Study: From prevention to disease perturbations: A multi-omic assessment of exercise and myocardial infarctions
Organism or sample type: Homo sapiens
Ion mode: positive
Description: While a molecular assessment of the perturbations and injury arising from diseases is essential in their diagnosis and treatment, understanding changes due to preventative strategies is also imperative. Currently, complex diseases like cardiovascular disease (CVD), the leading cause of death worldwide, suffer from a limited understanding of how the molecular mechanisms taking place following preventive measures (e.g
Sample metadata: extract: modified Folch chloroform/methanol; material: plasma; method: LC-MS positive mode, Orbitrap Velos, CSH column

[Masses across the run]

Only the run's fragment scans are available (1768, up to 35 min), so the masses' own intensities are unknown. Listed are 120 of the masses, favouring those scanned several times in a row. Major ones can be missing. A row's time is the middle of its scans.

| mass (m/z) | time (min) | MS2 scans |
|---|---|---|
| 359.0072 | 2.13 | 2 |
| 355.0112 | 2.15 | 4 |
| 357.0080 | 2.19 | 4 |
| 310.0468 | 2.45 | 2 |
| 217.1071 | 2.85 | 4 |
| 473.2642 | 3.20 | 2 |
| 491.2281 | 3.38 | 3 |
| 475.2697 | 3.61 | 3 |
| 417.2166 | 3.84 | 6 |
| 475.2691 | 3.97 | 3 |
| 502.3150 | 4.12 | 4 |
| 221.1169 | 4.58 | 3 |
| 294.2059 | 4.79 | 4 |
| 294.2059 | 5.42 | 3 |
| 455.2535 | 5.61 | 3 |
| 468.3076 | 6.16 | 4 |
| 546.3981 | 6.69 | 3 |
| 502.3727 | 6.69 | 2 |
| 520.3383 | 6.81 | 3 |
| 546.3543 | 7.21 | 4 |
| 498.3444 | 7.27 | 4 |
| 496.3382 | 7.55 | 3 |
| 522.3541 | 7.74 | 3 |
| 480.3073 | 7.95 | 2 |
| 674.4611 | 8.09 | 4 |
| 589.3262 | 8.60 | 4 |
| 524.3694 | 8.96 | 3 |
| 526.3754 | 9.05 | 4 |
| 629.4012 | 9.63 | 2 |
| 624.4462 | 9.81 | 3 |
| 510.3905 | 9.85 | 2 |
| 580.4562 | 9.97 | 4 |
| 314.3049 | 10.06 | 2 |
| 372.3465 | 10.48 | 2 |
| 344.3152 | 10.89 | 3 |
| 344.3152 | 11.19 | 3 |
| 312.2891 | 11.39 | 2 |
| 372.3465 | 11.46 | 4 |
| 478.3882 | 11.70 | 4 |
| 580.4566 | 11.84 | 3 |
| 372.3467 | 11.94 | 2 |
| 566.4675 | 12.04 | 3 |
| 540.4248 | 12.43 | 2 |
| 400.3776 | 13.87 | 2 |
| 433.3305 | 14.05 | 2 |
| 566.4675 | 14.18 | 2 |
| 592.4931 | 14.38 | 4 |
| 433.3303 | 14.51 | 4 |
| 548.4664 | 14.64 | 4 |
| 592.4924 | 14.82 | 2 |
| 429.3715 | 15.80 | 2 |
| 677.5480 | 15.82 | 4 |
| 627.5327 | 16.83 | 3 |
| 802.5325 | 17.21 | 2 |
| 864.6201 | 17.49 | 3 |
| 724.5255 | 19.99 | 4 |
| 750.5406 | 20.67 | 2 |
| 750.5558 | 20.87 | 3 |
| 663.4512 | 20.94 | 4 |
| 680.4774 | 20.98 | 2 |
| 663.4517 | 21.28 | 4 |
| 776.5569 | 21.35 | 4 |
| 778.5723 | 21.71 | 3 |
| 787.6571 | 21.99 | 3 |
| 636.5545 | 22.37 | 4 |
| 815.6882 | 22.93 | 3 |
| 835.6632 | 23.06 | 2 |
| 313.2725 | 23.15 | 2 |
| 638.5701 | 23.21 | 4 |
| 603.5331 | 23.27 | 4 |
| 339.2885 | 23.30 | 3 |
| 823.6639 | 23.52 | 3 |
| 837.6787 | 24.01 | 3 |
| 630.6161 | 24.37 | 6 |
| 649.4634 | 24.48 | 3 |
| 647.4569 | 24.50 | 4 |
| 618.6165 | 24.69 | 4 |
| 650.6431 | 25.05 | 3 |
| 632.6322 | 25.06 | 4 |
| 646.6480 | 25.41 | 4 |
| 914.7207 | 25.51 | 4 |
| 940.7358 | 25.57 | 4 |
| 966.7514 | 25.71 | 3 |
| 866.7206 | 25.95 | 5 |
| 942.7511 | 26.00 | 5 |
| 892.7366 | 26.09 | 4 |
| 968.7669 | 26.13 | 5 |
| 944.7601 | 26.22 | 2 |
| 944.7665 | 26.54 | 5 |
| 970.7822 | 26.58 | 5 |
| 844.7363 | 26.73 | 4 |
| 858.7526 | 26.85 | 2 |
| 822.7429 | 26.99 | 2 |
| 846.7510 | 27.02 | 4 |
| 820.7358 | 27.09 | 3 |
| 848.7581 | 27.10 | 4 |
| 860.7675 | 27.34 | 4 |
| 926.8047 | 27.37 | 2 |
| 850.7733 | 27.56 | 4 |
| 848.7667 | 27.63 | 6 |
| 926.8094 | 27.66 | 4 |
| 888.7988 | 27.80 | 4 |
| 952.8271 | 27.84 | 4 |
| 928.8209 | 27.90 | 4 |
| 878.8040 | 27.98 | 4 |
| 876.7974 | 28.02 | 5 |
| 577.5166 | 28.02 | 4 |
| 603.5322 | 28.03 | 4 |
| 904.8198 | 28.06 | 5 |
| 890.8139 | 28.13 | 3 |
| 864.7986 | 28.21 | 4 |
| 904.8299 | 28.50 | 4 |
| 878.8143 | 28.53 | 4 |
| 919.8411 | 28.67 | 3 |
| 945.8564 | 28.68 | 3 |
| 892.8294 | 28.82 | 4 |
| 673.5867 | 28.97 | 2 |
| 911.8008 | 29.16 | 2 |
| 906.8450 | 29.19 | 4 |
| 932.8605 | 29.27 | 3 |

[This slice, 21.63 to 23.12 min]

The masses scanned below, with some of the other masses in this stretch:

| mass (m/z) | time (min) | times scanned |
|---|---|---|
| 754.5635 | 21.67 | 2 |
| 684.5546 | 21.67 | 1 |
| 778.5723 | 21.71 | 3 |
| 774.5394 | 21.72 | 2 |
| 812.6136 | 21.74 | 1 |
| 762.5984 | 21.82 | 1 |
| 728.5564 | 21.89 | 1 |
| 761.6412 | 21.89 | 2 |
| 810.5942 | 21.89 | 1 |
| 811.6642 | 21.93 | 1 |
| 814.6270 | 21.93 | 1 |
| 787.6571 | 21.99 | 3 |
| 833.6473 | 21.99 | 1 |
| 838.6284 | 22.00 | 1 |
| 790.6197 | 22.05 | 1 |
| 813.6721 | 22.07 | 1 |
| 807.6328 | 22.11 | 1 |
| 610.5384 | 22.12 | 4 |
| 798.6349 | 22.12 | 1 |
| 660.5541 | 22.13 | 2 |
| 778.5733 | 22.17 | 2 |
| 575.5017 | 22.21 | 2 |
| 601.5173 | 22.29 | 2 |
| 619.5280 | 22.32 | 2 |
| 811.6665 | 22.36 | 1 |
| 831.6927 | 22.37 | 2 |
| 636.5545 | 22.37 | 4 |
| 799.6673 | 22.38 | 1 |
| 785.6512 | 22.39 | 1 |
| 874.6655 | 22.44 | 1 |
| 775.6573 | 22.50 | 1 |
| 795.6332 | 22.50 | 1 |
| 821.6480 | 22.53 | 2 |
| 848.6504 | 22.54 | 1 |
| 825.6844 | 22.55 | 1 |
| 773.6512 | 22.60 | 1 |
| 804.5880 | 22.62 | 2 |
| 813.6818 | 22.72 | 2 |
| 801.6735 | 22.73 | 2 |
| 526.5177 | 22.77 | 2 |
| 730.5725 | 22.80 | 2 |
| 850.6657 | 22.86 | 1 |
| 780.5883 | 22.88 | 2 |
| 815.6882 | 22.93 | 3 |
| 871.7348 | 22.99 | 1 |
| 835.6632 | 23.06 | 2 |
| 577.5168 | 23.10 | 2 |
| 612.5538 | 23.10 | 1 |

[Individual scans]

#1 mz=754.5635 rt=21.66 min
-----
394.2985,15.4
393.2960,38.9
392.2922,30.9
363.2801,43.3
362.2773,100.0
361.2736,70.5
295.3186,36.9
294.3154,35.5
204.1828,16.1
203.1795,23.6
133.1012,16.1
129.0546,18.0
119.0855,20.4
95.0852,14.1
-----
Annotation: Low-mass fragments fit 133.1012 C10H13+, 129.0546 C6H9O3+, 119.0855 C9H11+, 95.0852 C7H11+.

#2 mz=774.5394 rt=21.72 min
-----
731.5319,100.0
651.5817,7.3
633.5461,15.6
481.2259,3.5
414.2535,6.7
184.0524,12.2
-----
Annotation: Probably LPE 38:5, C43H78NO7P, as [M+Na]+. A better scan would help confirm this.
Fragment ions: 731.5319: C42H77NaO6P+ (loss of HNCO)

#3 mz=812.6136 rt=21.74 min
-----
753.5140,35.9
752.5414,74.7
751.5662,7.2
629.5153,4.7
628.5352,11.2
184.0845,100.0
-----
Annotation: Ion formula probably C46H87NO8P+. A better scan would help confirm this.

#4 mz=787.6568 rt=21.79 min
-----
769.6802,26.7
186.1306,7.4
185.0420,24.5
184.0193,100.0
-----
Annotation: Ion formula probably C45H90N2O6P+. The selected precursor is its M+2 isotope peak.

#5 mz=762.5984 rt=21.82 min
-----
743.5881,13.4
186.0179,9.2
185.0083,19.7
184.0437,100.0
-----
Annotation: Composition C42H85NO8P+; not identified further. Class: Glycerophospholipids.

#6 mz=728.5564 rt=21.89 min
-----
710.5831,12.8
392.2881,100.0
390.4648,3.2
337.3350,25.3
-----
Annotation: Ion formula probably C41H79NO7P+. Much of the strong signal is not assigned to this ion.

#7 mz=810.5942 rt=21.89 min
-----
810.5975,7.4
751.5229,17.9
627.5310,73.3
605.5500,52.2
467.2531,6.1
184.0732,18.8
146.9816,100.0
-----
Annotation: Composition C44H86NNaO8P+; not identified further. A better scan would help confirm this.
Fragment ions: 146.9816: C2H5NaO4P+ | 467.2531: C23H41NaO6P+ | 605.5500: C39H73O4+ | 627.5310: C39H72NaO4+ | 751.5229: C41H77NaO8P+ (loss of C3H9N) | 810.5975: C44H86NNaO8P+ precursor

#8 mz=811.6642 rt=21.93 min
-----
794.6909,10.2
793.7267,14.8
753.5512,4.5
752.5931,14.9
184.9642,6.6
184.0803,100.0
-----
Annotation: Ion formula probably C47H92N2O6P+. A better scan would help confirm this.

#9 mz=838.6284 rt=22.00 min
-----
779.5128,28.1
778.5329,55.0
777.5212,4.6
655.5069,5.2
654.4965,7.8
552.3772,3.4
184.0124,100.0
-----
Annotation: Ion formula probably C48H89NO8P+.
Fragment ions: 655.5069: C38H72O6P+

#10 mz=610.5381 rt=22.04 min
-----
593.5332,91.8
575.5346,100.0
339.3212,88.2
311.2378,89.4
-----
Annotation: Composition C37H72NO5+; not identified further. A better scan would help confirm this.

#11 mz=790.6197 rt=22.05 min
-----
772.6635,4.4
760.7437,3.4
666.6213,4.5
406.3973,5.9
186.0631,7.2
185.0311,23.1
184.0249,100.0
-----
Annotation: Ion formula probably C44H87NO8P+. The selected precursor is its M+2 isotope peak.

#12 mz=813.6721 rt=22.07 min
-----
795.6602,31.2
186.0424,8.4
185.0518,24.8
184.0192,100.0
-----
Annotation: A weak lead: SM 42:3;O2, C47H91N2O6P, [M+H]+. The selected precursor is its M+2 isotope peak.

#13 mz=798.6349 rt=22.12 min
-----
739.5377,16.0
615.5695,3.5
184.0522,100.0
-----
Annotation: A weak lead: PC 38:1, C46H90NO8P, [M+H-H2O]+.

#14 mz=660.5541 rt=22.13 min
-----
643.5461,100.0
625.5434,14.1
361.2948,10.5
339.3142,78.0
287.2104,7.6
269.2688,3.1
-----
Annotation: Composition C41H74NO5+; not identified further. Class: Glycerolipids. A better scan would help confirm this.
Fragment ions: 361.2948: C20H41O5+ | 625.5434: C41H71NO3+•

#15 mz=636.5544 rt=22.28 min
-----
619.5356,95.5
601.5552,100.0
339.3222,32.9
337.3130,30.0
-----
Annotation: Ion formula probably C39H74NO5+. Much of the strong signal is not assigned to this ion.

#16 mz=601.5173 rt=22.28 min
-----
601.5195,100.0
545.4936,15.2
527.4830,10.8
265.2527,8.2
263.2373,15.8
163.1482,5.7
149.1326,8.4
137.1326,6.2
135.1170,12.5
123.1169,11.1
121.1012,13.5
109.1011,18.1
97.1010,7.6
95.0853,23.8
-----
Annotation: Ion formula probably C39H69O4+.
Fragment ions: 95.0853: C7H11+ | 97.1010: C7H13+ | 109.1011: C8H13+ | 121.1012: C9H13+ | 123.1169: C9H15+ | 135.1170: C10H15+ | 137.1326: C10H17+ | 149.1326: C11H17+ | 163.1482: C12H19+ | 263.2373: C18H31O+ | 265.2527: C18H33O+ | 527.4830: C36H63O2+ (loss of C3H6O2) | 545.4936: C36H65O3+ (loss of C3H4O) | 601.5195: C39H69O4+ precursor

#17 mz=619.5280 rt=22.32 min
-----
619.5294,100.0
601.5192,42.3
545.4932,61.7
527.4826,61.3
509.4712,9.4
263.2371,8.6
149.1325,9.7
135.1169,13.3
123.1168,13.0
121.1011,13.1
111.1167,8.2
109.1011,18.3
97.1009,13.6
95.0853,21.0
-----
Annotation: Likely formula C39H70O5 ([M+H]+, ion C39H71O5+).
Fragment ions: 95.0853: C7H11+ | 97.1009: C7H13+ | 109.1011: C8H13+ | 111.1167: C8H15+ | 121.1011: C9H13+ | 123.1168: C9H15+ | 135.1169: C10H15+ | 149.1325: C11H17+ | 263.2371: C18H31O+ | 509.4712: C36H61O+ | 527.4826: C36H63O2+ (loss of C3H8O3) | 545.4932: C36H65O3+ (loss of C3H6O2) | 601.5192: C39H69O4+ (loss of H2O) | 619.5294: C39H71O5+ precursor

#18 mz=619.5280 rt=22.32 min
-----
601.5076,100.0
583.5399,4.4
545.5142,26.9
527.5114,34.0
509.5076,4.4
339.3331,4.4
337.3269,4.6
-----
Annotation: Reads as inorganic or metal-containing ion.

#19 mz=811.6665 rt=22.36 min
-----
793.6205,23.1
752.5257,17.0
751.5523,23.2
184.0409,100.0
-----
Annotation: Ion formula probably C47H92N2O6P+. A better scan would help confirm this.

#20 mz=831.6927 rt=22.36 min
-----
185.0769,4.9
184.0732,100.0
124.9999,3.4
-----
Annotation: Likely formula C47H95N2O7P ([M+H]+, ion C47H96N2O7P+).
Fragment ions: 184.0732: C5H15NO4P+

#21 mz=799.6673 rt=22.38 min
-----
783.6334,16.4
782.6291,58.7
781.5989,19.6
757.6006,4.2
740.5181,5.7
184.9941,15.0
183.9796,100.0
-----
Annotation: Composition C46H92N2O6P+; not identified further. A better scan would help confirm this.

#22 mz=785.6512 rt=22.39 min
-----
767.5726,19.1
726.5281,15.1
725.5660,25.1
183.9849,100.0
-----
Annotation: Ion formula probably C45H90N2O6P+. A better scan would help confirm this. Much of the strong signal is not assigned to this ion.

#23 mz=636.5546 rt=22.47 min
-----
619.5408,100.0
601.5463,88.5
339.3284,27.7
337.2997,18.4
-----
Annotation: Elutes with scan 17, and the two masses fit one molecule, C39H70O5, as [M+H]+ there and [M+NH4]+ here. The ion is then C39H74NO5+.

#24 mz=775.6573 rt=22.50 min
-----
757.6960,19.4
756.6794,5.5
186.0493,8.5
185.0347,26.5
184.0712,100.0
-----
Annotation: Ion formula probably C44H90N2O6P+. The selected precursor is its M+2 isotope peak.

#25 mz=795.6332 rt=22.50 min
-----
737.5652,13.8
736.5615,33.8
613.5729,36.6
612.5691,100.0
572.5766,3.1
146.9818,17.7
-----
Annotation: Likely formula C44H89N2O6P ([M+Na]+, ion C44H89N2NaO6P+). Class: Sphingolipids.
Fragment ions: 146.9818: C2H5NaO4P+ | 736.5615: C41H80NNaO6P+ (loss of C3H9N)

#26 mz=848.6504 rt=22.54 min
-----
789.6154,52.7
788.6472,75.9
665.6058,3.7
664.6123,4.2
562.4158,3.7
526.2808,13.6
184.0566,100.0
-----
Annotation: Ion formula probably C50H91NO7P+. A better scan would help confirm this.

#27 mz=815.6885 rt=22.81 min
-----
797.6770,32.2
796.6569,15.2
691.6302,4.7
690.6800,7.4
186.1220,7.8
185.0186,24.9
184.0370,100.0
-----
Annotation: A weak lead: SM 42:2;O2, C47H93N2O6P, [M+H]+. The selected precursor is its M+2 isotope peak.

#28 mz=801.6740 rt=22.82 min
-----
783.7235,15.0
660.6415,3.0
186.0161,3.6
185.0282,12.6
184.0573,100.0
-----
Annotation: Ion formula probably C46H92N2O6P+. The selected precursor is its M+2 isotope peak.

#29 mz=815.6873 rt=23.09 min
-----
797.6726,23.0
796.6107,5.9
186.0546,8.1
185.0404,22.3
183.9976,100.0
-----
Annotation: Ion formula probably C47H94N2O6P+. The selected precursor is its M+2 isotope peak.

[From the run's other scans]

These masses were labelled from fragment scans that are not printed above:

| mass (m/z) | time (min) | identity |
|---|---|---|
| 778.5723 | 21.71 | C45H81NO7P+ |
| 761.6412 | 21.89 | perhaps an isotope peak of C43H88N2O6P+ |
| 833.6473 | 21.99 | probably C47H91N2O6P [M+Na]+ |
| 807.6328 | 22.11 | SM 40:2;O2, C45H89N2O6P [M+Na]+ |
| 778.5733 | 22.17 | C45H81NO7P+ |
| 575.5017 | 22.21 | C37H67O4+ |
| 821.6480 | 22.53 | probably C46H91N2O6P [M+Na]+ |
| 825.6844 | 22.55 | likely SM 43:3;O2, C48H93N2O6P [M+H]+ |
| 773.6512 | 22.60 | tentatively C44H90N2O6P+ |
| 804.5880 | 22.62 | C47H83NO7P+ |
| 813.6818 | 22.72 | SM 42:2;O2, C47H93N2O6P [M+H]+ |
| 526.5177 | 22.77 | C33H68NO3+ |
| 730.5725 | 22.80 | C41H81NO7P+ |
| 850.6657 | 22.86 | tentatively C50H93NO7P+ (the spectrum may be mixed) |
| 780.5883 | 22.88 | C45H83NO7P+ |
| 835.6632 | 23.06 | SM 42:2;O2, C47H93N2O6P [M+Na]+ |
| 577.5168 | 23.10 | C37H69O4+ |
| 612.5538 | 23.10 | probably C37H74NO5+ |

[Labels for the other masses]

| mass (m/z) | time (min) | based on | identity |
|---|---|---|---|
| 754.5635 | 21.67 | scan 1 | unassigned |
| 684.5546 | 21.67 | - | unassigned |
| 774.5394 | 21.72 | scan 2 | likely LPE 38:5, C43H78NO7P [M+Na]+ |
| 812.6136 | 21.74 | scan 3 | tentatively C46H87NO8P+ |
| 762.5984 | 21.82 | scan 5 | C42H85NO8P+ |
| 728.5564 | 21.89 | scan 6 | tentatively C41H79NO7P+ (the spectrum may be mixed) |
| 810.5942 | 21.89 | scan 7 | probably C44H86NNaO8P+ |
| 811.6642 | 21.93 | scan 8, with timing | probably [M+H]+ of the molecule that gives 833.6473 (C47H91N2O6P) |
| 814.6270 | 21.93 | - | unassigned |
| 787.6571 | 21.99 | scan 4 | perhaps an isotope peak of C45H90N2O6P+ |
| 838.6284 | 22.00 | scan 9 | tentatively C48H89NO8P+ |
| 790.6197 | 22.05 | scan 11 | perhaps an isotope peak of C44H87NO8P+ |
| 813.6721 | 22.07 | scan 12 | perhaps an isotope peak of C47H92N2O6P+ |
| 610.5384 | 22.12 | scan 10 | probably C37H72NO5+ |
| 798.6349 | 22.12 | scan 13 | tentatively PC 38:1, C46H90NO8P [M+H-H2O]+ |
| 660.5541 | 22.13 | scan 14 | probably C41H74NO5+ |
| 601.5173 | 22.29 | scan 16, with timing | probably [M+H-H2O]+ of the molecule that gives 619.5280 (C39H70O5) |
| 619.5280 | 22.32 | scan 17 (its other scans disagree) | probably C39H70O5 [M+H]+ |
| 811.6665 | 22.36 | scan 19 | tentatively C47H92N2O6P+ |
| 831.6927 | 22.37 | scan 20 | probably C47H95N2O7P [M+H]+ |
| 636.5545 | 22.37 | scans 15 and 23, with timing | probably [M+NH4]+ of the molecule that gives 619.5280 (C39H70O5) |
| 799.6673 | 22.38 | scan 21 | probably C46H92N2O6P+ |
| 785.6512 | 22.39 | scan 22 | tentatively C45H90N2O6P+ (the spectrum may be mixed) |
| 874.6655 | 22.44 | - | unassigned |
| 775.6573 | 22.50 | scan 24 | perhaps an isotope peak of C44H90N2O6P+ |
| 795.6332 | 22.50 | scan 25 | probably C44H89N2O6P [M+Na]+ |
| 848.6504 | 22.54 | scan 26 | tentatively C50H91NO7P+ |
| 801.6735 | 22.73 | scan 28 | perhaps an isotope peak of C46H92N2O6P+ |
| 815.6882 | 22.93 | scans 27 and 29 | perhaps an isotope peak of C47H94N2O6P+ |
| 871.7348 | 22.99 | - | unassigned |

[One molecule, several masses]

- At 21.99 min, 2 masses probably come from one molecule, C47H91N2O6P: 833.6473 [M+Na]+ and 811.6642 [M+H]+.
- At 22.32 min, 3 masses probably come from one molecule, C39H70O5: 619.5280 [M+H]+, 636.5545 [M+NH4]+ and 601.5173 [M+H-H2O]+.